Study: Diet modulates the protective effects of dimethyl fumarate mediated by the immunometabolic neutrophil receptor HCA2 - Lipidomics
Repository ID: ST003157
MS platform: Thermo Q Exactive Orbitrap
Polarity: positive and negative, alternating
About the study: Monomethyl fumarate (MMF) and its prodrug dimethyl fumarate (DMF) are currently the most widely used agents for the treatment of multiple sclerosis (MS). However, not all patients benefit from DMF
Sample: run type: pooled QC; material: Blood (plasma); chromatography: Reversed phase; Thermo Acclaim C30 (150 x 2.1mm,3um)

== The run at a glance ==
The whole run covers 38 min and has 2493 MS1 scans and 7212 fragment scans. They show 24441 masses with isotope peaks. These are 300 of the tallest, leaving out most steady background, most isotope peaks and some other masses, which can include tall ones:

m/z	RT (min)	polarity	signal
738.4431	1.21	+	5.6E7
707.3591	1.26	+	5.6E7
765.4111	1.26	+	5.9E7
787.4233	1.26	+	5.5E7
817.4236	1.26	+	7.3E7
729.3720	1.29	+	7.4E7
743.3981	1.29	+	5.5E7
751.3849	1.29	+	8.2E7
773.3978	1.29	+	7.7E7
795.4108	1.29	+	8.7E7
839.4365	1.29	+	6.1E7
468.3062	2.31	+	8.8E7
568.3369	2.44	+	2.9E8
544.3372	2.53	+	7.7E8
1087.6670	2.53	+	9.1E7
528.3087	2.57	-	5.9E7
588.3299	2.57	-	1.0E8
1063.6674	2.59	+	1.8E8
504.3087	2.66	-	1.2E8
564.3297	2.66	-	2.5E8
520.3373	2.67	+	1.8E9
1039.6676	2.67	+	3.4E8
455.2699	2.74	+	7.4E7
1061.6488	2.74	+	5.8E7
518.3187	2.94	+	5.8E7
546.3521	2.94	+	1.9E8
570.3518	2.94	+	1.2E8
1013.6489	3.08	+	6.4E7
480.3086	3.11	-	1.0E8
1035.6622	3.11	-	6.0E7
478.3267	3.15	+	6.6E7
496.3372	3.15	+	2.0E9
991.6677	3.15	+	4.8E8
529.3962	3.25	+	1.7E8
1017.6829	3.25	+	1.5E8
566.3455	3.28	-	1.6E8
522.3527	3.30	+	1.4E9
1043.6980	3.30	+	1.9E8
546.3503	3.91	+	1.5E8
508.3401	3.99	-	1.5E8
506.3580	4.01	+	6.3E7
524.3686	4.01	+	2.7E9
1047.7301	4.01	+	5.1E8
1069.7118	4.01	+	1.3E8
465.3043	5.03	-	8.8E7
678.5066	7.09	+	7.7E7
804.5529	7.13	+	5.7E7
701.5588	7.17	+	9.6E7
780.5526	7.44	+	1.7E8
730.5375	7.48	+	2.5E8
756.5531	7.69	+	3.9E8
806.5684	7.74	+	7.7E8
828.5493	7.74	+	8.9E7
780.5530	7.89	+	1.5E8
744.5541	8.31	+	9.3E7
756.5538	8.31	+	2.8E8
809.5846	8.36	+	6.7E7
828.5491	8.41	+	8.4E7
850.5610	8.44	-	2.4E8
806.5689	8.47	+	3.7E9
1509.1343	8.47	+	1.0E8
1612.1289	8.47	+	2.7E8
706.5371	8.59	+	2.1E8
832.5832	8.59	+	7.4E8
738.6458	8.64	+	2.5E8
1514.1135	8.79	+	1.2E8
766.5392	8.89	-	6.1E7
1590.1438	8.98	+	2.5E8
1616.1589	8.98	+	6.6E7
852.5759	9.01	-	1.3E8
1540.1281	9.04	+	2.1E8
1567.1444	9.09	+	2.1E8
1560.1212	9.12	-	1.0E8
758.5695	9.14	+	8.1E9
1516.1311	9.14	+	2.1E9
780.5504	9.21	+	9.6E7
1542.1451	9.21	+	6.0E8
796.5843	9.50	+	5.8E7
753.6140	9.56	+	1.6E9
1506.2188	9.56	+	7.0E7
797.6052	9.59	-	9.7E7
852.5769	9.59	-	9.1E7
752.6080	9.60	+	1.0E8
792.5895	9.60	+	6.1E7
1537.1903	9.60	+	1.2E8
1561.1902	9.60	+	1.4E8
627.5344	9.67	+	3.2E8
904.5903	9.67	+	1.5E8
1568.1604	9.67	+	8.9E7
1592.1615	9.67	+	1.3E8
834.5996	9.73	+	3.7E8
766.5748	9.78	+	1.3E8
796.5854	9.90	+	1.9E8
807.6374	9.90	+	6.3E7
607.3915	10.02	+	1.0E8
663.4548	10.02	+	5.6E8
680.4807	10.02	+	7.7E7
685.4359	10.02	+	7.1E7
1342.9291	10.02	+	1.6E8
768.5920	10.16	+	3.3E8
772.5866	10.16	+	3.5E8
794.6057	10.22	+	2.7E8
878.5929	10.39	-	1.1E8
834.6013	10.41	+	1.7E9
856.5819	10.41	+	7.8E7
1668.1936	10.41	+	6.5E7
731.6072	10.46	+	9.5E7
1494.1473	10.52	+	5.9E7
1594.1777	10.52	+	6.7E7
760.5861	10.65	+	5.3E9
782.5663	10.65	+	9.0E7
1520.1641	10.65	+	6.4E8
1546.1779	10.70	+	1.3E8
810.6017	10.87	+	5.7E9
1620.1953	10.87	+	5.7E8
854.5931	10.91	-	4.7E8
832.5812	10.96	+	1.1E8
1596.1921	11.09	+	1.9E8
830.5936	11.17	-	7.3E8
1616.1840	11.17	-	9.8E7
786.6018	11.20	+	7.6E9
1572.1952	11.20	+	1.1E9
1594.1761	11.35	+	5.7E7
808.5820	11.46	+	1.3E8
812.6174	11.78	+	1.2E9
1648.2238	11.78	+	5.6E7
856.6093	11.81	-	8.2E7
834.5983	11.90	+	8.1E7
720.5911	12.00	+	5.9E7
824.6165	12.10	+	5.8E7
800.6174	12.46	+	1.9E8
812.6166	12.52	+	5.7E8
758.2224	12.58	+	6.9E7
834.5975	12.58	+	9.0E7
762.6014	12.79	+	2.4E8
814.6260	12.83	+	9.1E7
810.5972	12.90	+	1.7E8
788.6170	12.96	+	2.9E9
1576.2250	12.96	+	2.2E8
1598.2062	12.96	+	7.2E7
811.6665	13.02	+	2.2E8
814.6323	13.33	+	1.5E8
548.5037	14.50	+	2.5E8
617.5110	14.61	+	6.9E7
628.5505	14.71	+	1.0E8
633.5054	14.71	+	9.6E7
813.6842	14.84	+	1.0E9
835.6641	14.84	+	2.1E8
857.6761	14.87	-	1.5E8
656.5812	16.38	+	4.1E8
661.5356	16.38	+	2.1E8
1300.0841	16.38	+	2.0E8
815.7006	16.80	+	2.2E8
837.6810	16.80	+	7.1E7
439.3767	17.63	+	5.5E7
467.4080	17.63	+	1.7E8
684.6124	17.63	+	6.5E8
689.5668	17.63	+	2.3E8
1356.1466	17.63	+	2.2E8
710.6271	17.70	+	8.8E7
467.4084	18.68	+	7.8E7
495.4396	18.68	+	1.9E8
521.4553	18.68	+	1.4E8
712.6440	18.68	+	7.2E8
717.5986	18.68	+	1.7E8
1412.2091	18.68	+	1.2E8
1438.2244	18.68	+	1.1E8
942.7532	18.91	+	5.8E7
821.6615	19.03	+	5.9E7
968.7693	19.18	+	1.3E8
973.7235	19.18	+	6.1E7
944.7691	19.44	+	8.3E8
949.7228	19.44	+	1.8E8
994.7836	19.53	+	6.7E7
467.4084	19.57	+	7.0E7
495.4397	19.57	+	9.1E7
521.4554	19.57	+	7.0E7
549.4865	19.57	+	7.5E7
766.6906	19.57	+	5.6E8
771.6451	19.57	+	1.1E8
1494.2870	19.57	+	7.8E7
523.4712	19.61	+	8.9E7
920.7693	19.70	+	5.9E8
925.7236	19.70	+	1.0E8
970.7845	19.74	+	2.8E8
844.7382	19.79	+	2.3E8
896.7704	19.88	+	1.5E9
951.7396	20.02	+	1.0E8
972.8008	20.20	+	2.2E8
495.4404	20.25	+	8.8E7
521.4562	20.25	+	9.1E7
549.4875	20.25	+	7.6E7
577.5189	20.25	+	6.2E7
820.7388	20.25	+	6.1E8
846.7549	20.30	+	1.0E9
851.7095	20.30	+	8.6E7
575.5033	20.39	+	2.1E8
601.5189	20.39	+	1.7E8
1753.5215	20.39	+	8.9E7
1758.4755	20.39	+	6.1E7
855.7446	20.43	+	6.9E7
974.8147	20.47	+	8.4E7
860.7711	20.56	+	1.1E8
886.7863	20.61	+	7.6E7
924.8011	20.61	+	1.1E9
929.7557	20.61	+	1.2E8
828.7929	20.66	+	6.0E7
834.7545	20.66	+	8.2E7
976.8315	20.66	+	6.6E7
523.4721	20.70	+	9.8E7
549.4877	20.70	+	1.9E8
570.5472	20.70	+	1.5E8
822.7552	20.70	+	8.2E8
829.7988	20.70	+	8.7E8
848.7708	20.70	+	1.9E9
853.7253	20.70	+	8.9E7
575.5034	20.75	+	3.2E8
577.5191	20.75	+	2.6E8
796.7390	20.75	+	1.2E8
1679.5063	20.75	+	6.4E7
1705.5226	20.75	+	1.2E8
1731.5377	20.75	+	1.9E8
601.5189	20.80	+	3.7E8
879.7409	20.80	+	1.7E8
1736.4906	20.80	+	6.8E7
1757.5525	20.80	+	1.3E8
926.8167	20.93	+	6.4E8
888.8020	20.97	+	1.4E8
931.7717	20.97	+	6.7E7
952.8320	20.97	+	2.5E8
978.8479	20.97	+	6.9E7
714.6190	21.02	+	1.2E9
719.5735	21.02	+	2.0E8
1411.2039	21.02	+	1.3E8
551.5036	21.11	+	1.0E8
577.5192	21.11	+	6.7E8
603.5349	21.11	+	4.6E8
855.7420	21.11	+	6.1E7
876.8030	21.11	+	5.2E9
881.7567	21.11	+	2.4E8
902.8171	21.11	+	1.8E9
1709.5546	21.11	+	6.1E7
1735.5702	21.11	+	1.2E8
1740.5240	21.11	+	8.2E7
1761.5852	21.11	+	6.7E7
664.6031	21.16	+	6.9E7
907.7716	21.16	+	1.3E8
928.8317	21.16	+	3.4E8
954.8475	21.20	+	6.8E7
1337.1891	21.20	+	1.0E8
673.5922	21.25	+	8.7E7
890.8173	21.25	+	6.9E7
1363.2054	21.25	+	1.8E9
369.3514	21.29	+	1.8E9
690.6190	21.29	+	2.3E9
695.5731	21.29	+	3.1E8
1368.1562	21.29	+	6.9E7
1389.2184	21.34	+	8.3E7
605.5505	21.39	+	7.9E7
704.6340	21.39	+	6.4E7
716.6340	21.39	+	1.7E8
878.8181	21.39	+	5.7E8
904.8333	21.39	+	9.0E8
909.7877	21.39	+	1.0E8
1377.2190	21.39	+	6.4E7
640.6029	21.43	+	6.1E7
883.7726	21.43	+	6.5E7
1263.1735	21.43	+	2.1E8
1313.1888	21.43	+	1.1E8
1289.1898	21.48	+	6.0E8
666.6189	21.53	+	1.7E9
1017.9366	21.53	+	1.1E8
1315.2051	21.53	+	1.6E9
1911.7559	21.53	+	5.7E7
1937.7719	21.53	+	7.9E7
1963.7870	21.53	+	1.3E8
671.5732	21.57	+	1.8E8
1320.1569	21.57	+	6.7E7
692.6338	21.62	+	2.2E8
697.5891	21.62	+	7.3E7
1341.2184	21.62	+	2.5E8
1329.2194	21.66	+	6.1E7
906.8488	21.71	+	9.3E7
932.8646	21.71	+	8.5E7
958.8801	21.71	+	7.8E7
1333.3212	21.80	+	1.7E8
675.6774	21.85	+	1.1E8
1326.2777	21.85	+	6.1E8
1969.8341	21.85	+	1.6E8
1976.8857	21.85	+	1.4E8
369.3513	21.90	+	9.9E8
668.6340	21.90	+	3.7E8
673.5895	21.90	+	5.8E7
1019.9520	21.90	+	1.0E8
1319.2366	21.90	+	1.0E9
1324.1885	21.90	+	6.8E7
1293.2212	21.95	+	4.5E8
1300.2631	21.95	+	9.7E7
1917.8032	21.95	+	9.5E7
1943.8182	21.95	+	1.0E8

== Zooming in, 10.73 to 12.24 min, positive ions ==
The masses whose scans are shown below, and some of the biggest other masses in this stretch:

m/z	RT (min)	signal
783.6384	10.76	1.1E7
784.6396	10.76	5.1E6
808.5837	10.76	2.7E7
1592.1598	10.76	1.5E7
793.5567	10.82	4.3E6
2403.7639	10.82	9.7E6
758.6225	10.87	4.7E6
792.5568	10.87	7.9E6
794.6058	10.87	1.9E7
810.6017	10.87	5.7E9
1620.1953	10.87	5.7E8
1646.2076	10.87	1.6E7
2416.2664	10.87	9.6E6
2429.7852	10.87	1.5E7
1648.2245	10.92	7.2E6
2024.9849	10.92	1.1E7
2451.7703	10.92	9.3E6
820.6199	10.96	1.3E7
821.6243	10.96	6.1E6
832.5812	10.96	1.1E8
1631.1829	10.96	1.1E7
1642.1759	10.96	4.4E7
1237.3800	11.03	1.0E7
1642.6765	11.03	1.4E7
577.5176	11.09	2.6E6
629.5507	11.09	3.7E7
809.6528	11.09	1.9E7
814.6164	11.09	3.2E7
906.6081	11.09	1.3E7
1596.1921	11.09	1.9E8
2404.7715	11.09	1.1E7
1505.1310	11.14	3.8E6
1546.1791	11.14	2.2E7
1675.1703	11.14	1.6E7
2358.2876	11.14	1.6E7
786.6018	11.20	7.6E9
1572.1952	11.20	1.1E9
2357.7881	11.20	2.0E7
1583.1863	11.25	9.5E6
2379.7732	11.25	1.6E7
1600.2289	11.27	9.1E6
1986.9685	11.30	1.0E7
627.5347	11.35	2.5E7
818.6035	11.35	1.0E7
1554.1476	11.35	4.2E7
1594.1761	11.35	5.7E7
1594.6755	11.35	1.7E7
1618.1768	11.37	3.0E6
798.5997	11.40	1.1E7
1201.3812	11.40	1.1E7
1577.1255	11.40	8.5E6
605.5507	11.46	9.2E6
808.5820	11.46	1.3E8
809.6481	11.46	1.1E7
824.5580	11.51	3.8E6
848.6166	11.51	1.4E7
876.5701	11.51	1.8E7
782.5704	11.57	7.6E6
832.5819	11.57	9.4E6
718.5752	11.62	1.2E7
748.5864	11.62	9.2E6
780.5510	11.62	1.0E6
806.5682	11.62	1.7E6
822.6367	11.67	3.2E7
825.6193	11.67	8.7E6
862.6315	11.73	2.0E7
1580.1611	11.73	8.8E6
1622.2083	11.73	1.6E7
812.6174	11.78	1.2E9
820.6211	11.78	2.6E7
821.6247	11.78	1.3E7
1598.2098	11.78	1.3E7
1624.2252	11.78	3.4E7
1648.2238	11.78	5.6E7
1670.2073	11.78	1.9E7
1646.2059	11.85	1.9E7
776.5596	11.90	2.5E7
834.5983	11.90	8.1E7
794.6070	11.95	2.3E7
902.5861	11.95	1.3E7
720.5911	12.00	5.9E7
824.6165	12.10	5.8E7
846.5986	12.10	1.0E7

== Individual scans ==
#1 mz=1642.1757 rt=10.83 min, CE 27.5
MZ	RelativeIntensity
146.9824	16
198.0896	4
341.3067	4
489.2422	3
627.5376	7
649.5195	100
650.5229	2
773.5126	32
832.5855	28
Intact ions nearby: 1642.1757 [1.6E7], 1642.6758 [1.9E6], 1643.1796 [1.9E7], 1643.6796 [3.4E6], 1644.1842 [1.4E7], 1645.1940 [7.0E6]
Tentative composition C92H168N2NaO16P2+. Another ion of the same compound would help confirm this. Some main peaks are unassigned, so the spectrum may be mixed.

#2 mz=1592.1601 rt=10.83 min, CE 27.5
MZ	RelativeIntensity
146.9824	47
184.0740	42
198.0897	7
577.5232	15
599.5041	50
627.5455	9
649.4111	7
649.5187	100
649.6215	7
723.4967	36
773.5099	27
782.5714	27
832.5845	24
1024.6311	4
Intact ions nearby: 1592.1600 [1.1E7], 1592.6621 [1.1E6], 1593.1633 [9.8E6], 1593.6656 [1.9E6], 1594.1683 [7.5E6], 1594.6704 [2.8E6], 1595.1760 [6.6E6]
Tentative composition C90H165N2O16P2+. Another ion of the same compound would help confirm this. Some main peaks are unassigned, so the spectrum may be mixed.

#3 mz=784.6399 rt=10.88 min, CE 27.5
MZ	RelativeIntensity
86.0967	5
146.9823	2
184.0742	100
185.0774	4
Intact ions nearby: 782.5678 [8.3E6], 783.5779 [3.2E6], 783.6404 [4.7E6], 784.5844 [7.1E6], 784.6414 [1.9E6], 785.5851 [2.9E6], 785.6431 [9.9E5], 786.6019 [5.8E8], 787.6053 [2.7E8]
Likely the lipid SM 40:3;O2 (C45H87N2O6P, [M+H]+). What was isolated is the M+1 isotope of that ion. Estimated probability 0.89. The spectrum may be mixed.

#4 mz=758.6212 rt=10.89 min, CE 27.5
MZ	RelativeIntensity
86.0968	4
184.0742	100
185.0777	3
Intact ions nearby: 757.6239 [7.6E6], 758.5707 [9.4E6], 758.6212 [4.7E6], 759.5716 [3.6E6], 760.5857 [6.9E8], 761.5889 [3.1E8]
Tentative composition C43H86N2O6P+. What was isolated is the M+1 isotope of that ion. Estimated probability 0.63. The spectrum may be mixed.

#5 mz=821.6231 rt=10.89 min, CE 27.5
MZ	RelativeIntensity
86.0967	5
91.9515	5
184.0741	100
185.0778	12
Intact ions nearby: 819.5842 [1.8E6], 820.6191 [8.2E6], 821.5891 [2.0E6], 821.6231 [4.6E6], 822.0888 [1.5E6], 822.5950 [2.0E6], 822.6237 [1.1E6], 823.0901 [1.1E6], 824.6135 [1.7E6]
Likely the lipid PC O-40:6 (C48H86NO7P, [M+H]+). What was isolated is the M+1 isotope of that ion. Estimated probability 0.78.

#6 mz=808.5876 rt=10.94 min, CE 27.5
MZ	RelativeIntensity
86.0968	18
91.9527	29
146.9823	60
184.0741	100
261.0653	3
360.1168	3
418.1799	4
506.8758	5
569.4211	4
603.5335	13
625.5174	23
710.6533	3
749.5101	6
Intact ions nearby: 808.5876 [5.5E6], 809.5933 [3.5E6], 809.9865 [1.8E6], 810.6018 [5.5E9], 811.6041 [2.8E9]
Tentative composition C44H84NNaO8P+. Estimated probability 0.69. Likely class: Glycerophospholipids. This scan alone may not settle the call.
Peak formulas, by exact mass:
86.0968 C5H12N+
146.9823 C2H5NaO4P+
749.5101 C41H75NaO8P+ loss of C3H9N

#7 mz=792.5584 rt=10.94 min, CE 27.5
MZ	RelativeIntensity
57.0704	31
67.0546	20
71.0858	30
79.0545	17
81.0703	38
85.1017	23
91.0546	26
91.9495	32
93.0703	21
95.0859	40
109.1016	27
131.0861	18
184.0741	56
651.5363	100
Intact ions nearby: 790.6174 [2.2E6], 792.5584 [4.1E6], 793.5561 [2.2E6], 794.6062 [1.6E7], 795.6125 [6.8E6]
Tentative composition C45H79NO8P+. Estimated probability 0.85. Likely class: Glycerophospholipids.
Peak formulas, by exact mass:
57.0704 C4H9+
67.0546 C5H7+
71.0858 C5H11+
79.0545 C6H7+
81.0703 C6H9+
85.1017 C6H13+
91.0546 C7H7+
93.0703 C7H9+
95.0859 C7H11+
109.1016 C8H13+
131.0861 C10H11+
184.0741 C5H15NO4P+
651.5363 C43H71O4+

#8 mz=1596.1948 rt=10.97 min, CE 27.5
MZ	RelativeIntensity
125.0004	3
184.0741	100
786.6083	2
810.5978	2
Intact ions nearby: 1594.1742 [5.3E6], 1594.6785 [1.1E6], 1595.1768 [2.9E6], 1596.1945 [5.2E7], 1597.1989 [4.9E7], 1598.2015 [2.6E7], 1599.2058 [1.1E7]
Tentative composition C90H169N2O16P2+.
Peak formulas, by exact mass:
184.0741 C5H15NO4P+

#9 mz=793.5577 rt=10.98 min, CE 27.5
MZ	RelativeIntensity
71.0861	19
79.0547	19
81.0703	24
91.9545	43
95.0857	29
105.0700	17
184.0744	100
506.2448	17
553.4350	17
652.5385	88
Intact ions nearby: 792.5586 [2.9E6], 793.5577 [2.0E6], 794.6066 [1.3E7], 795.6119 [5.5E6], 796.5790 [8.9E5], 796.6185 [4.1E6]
Tentative composition C45H79NO8P+. Estimated probability 0.81. Likely class: Glycerophospholipids. What was isolated is the M+1 isotope of that ion.

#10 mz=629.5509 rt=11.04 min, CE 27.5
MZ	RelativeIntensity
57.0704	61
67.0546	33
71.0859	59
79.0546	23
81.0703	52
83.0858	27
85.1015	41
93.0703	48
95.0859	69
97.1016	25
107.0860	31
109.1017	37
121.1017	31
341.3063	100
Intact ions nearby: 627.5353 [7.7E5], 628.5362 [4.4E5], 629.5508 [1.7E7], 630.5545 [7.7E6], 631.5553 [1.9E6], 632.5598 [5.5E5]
Tentative composition C41H73O4+. Estimated probability 0.74.
Peak formulas, by exact mass:
57.0704 C4H9+
67.0546 C5H7+
71.0859 C5H11+
79.0546 C6H7+
81.0703 C6H9+
83.0858 C6H11+
85.1015 C6H13+
93.0703 C7H9+
95.0859 C7H11+
97.1016 C7H13+
107.0860 C8H11+
109.1017 C8H13+
121.1017 C9H13+
341.3063 C21H41O3+

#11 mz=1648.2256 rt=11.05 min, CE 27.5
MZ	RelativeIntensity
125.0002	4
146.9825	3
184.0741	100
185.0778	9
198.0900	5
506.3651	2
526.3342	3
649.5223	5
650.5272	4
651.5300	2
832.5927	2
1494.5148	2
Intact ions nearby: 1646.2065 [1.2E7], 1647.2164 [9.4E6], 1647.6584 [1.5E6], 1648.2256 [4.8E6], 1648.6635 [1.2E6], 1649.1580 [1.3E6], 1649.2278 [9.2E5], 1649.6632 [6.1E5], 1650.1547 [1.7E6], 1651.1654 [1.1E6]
Tentative composition C94H173N2O16P2+.
Peak formulas, by exact mass:
184.0741 C5H15NO4P+
198.0900 C6H17NO4P+

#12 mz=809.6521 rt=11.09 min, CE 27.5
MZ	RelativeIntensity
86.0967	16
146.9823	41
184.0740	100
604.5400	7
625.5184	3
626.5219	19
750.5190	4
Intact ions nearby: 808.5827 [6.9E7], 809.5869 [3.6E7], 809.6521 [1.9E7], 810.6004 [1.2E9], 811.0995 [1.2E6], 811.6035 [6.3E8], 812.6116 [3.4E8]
Likely formula C47H89N2O6P ([M+H]+, ion C47H90N2O6P+). This scan alone may not settle the call. Estimated probability 0.76. The spectrum may be mixed.
Peak formulas, by exact mass:
86.0967 C5H12N+
184.0740 C5H15NO4P+

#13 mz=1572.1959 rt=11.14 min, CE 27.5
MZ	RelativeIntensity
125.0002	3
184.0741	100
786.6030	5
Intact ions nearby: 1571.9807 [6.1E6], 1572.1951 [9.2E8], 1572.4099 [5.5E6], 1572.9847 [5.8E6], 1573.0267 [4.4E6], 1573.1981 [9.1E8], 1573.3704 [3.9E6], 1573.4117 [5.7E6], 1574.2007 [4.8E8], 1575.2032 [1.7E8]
[2M+H]+ of PC 36:2, C44H84NO8P. Another ion of the same compound would help confirm this. Estimated probability 0.90.
Peak formulas, by exact mass:
184.0741 C5H15NO4P+

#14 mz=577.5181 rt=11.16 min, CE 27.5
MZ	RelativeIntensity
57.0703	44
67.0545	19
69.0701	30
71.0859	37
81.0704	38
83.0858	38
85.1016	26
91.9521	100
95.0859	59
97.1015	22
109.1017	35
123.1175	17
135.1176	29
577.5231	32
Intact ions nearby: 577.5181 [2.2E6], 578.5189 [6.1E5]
Tentative composition C37H69O4+. Estimated probability 0.82. Likely class: Glycerolipids.
Peak formulas, by exact mass:
57.0703 C4H9+
67.0545 C5H7+
69.0701 C5H9+
71.0859 C5H11+
81.0704 C6H9+
83.0858 C6H11+
85.1016 C6H13+
95.0859 C7H11+
97.1015 C7H13+
109.1017 C8H13+
123.1175 C9H15+
135.1176 C10H15+
577.5231 C37H69O4+ (precursor)

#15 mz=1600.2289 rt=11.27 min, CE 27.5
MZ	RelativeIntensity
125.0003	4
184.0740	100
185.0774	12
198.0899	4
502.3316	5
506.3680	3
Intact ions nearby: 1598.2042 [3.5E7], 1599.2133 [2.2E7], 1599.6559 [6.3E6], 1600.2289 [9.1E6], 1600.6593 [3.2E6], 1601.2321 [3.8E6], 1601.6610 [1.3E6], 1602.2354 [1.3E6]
Tentative composition C90H173N2O16P2+.
Peak formulas, by exact mass:
184.0740 C5H15NO4P+
198.0899 C6H17NO4P+

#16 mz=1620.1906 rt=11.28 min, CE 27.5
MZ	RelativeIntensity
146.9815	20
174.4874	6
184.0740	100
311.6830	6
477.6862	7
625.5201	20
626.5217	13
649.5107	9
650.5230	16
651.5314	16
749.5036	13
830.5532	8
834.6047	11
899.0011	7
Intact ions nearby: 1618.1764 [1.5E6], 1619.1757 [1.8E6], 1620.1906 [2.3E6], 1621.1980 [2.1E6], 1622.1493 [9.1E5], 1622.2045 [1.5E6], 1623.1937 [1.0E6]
Likely the lipid PC 38:4 (C46H84NO8P, [2M+H]+). Another ion of the same compound would help confirm this. Estimated probability 0.85.
Peak formulas, by exact mass:
146.9815 C3HNO6+•
184.0740 C5H15NO4P+

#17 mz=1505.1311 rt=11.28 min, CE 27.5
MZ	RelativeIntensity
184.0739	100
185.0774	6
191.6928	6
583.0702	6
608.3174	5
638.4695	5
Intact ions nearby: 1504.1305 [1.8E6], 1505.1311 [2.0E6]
Tentative composition C82H160N3O16P2+.
Peak formulas, by exact mass:
184.0739 C5H15NO4P+

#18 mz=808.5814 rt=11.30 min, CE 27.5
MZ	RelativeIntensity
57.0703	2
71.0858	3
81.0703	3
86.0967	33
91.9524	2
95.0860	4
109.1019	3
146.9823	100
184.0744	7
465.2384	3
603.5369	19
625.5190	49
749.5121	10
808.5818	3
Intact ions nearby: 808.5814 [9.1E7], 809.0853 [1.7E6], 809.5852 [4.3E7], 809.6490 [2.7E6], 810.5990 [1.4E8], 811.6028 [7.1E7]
Tentative composition C44H84NNaO8P+. Estimated probability 0.77. Likely class: Glycerophospholipids.
Peak formulas, by exact mass:
86.0967 C5H12N+
95.0860 C7H11+
146.9823 C2H5NaO4P+
749.5121 C41H75NaO8P+ loss of C3H9N
808.5818 C44H84NNaO8P+ (precursor)

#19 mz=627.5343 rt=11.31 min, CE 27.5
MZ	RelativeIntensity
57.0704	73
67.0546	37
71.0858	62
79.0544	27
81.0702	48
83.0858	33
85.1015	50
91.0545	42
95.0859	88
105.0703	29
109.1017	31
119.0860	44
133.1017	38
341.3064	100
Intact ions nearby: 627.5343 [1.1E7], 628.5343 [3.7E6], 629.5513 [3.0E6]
Tentative composition C41H71O4+. Estimated probability 0.51.
Peak formulas, by exact mass:
57.0704 C4H9+
67.0546 C5H7+
71.0858 C5H11+
79.0544 C6H7+
81.0702 C6H9+
83.0858 C6H11+
85.1015 C6H13+
91.0545 C7H7+
95.0859 C7H11+
105.0703 C8H9+
109.1017 C8H13+
119.0860 C9H11+
133.1017 C10H13+
341.3064 C21H41O3+

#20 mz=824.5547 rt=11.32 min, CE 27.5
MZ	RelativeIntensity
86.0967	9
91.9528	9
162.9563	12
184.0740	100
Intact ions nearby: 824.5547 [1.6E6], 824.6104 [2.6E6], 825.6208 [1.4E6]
A weak lead: PC 36:2, C44H84NO8P, [M+K]+. Another ion of the same compound would help confirm this. Estimated probability 0.67. The spectrum may be mixed.
Peak formulas, by exact mass:
86.0967 C5H12N+
162.9563 C2H5KO4P+

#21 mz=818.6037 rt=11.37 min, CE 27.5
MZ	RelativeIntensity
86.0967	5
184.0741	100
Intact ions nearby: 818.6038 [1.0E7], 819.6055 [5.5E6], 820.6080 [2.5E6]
Likely formula C48H84NO7P ([M+H]+, ion C48H85NO7P+). Estimated probability 0.89. Likely class: Glycerophospholipids.
Peak formulas, by exact mass:
86.0967 C5H12N+
184.0741 C5H15NO4P+

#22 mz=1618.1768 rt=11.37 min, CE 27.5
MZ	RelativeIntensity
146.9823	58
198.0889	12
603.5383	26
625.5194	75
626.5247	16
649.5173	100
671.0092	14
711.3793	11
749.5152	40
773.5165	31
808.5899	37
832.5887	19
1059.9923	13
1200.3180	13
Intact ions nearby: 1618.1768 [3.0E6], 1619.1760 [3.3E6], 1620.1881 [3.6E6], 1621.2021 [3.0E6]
Tentative composition C90H168N2NaO16P2+. Another ion of the same compound would help confirm this. Some main peaks are unassigned, so the spectrum may be mixed.

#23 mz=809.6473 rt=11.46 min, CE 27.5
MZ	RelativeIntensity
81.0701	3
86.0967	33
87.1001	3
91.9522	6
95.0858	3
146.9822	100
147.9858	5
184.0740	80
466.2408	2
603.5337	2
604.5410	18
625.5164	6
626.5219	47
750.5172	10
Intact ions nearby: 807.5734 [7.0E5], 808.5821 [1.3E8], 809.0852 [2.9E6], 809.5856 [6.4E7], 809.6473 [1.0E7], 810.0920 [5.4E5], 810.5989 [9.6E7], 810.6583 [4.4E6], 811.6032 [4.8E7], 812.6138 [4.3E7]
Tentative composition C47H90N2O6P+. Another ion of the same compound would help confirm this. The spectrum may be mixed.

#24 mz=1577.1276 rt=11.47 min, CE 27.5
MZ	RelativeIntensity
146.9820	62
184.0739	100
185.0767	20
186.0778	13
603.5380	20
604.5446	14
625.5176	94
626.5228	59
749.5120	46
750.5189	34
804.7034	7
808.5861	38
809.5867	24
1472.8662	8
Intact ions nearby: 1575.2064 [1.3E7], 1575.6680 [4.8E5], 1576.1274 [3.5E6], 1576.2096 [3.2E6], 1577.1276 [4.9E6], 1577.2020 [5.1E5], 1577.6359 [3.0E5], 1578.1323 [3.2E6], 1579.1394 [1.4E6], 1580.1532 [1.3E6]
Tentative composition C88H160N3O16P2+. Another ion of the same compound would help confirm this. Some main peaks are unassigned, so the spectrum may be mixed.

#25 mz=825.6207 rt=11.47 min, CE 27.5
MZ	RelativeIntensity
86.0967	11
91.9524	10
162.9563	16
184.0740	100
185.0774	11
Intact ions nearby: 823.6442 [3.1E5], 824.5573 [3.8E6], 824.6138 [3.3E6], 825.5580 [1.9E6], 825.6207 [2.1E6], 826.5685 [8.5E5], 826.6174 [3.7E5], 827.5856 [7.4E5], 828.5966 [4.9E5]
Tentative composition C47H87NO8P+.

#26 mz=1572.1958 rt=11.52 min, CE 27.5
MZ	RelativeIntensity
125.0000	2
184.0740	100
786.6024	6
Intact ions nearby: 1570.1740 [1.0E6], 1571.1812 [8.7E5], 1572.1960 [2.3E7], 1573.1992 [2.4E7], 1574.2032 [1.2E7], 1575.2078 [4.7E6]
Likely the lipid PC 36:2 (C44H84NO8P, [2M+H]+). Another ion of the same compound would help confirm this. Estimated probability 0.87.
Peak formulas, by exact mass:
184.0740 C5H15NO4P+

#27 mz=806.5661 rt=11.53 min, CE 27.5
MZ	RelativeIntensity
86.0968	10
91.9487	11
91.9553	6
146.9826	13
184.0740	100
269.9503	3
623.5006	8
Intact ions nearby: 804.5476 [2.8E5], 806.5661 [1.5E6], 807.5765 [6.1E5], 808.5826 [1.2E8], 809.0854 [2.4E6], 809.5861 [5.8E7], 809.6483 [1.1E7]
Likely formula C46H80NO8P ([M+H]+, ion C46H81NO8P+). Estimated probability 0.89. Likely class: Glycerophospholipids.
Peak formulas, by exact mass:
86.0968 C5H12N+
184.0740 C5H15NO4P+

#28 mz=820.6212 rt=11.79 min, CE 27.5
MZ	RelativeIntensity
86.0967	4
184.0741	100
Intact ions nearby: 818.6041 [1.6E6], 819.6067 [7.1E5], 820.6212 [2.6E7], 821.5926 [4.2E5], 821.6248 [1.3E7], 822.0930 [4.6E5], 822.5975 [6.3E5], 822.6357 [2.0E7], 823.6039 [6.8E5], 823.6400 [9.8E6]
ether phosphatidylcholine; PC O-40:6; C48H86NO7P; [M+H]+.
Peak formulas, by exact mass:
86.0967 C5H12N+
184.0741 C5H15NO4P+

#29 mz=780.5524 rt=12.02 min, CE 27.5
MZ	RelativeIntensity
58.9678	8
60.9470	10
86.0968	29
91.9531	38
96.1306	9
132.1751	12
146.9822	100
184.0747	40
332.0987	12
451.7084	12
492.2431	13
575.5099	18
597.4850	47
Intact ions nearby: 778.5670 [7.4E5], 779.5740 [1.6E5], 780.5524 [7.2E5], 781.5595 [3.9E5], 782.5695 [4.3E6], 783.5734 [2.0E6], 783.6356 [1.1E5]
[M+Na]+ of PC 34:2, C42H80NO8P. Another ion of the same compound would help confirm this. Estimated probability 0.92.
Peak formulas, by exact mass:
86.0968 C5H12N+
146.9822 C2H5NaO4P+

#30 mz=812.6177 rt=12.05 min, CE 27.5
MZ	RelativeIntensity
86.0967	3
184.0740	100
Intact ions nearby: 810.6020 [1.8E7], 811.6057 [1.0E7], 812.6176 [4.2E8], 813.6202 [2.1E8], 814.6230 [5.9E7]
[M+H]+ of PC 38:3, C46H86NO8P. Estimated probability 0.96.
Peak formulas, by exact mass:
184.0740 C5H15NO4P+

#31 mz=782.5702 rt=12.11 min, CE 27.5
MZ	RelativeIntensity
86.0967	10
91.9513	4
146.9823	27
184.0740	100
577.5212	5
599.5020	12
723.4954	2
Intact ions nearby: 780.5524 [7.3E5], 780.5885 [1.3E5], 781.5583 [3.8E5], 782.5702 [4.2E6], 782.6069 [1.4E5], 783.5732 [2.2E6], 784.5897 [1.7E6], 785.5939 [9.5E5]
Ion formula C42H82NNaO8P+; adduct and structure open. Estimated probability 0.97. Likely class: Glycerophospholipids.
Peak formulas, by exact mass:
86.0967 C5H12N+
146.9823 C2H5NaO4P+

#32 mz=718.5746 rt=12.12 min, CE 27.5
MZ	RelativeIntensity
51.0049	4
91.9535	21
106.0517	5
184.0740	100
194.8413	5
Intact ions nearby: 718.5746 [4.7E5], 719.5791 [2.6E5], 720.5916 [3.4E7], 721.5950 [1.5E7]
[M+H]+ of PC O-32:1, C40H80NO7P (rule-based lipid annotation).
Peak formulas, by exact mass:
184.0740 C5H15NO4P+

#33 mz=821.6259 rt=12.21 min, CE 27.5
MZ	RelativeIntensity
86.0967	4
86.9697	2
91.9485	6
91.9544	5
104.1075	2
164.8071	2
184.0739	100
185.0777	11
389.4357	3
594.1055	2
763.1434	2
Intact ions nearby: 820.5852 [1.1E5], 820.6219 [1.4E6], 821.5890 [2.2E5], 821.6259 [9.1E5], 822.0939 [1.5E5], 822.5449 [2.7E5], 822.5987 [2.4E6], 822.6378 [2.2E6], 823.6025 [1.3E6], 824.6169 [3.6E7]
Likely the lipid PC O-40:6 (C48H86NO7P, [M+H]+). What was isolated is the M+1 isotope of that ion. Estimated probability 0.78.

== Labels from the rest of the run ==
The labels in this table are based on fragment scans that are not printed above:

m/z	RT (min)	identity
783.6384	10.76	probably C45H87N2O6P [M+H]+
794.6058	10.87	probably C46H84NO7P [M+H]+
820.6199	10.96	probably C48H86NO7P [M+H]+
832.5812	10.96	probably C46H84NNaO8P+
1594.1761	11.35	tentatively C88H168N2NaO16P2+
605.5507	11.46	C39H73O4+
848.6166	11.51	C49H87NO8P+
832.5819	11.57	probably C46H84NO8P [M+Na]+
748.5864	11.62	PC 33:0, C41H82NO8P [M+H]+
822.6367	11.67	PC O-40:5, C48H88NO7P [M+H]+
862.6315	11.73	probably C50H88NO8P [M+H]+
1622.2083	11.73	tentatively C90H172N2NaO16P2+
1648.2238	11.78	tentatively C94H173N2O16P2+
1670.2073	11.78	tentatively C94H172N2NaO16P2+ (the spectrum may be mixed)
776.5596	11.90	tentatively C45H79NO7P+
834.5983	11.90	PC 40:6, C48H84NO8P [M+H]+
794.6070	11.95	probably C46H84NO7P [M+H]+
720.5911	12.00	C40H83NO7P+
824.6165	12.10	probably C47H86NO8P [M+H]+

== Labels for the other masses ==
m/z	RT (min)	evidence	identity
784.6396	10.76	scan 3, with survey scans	probably an isotope peak of 783.6384
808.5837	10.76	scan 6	tentatively C44H84NNaO8P+
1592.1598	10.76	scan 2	tentatively C90H165N2O16P2+ (the spectrum may be mixed)
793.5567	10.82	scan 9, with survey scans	probably an isotope peak of 792.5568
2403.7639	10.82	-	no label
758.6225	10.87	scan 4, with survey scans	probably an isotope peak of 757.6245
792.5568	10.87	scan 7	tentatively C45H79NO8P+
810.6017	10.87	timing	probably [M+H]+ of the molecule that gives 1620.1953 (likely PC 38:4)
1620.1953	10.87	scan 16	likely PC 38:4, C46H84NO8P [2M+H]+
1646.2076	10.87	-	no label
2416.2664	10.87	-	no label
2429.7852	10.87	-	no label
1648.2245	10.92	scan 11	tentatively C94H173N2O16P2+
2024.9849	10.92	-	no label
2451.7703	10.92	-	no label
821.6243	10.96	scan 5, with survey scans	probably an isotope peak of 820.6199
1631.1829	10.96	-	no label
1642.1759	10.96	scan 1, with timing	probably [2M+Na]+ of the molecule that gives 832.5812 (C46H84NO8P)
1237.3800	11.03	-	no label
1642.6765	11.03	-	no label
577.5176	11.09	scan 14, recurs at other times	tentatively C37H69O4+ (perhaps background, or a peak's tail)
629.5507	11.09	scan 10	tentatively C41H73O4+
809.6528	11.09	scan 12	probably C47H89N2O6P [M+H]+ (the spectrum may be mixed)
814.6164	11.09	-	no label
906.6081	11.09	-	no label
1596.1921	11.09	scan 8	tentatively C90H169N2O16P2+
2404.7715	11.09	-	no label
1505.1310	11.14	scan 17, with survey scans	probably an isotope peak of 1504.1261, and not the ion that its scan alone suggests
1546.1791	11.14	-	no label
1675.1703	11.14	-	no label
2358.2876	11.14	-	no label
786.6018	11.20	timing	probably [M+H]+ of the molecule that gives 1572.1952 (likely PC 36:2)
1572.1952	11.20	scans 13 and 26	likely PC 36:2, C44H84NO8P [2M+H]+
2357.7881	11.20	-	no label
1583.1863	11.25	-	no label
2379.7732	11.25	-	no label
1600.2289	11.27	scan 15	tentatively C90H173N2O16P2+
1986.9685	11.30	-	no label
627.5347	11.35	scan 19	tentatively C41H71O4+
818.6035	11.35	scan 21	probably C48H84NO7P [M+H]+
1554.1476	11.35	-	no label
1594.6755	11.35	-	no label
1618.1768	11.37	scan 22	tentatively C90H168N2NaO16P2+ (the spectrum may be mixed)
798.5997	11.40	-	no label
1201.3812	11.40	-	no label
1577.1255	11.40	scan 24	tentatively C88H160N3O16P2+ (the spectrum may be mixed)
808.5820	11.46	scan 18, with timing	probably [M+Na]+ of the molecule that gives 824.5580 (tentatively PC 36:2)
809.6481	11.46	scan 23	tentatively C47H90N2O6P+ (the spectrum may be mixed)
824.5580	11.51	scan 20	tentatively PC 36:2, C44H84NO8P [M+K]+ (the spectrum may be mixed)
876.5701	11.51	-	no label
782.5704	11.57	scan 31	C42H82NNaO8P+
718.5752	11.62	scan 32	PC O-32:1, C40H80NO7P [M+H]+
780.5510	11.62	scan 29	likely PC 34:2, C42H80NO8P [M+Na]+
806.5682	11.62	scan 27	probably C46H80NO8P [M+H]+
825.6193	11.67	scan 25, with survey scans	probably an isotope peak of 824.6143
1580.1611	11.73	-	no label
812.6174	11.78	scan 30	PC 38:3, C46H86NO8P [M+H]+
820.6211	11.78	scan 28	PC O-40:6, C48H86NO7P [M+H]+
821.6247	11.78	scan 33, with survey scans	probably an isotope peak of 820.6211
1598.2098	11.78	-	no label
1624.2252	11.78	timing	probably [2M+H]+ of the molecule that gives 812.6174 (PC 38:3)
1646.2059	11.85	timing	probably [2M+Na]+ of the molecule that gives 812.6174 (PC 38:3)
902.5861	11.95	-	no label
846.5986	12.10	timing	probably [M+Na]+ of the molecule that gives 824.6165 (C47H86NO8P)

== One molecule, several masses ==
- At 10.87 min, 2 masses probably come from one molecule, likely PC 38:4 (C46H84NO8P): 1620.1953 [2M+H]+ and 810.6017 [M+H]+.
- At 10.96 min, 2 masses probably come from one molecule, C46H84NO8P: 832.5812 [M+Na]+ and 1642.1759 [2M+Na]+.
- At 11.20 min, 2 masses probably come from one molecule, likely PC 36:2 (C44H84NO8P): 1572.1952 [2M+H]+ and 786.6018 [M+H]+.
- At 11.51 min, 2 masses probably come from one molecule, tentatively PC 36:2 (C44H84NO8P): 824.5580 [M+K]+ and 808.5820 [M+Na]+.
- At 11.78 min, 3 masses probably come from one molecule, PC 38:3 (C46H86NO8P): 812.6174 [M+H]+, 1624.2252 [2M+H]+ and 1646.2059 [2M+Na]+.
- At 12.10 min, 2 masses probably come from one molecule, C47H86NO8P: 824.6165 [M+H]+ and 846.5986 [M+Na]+.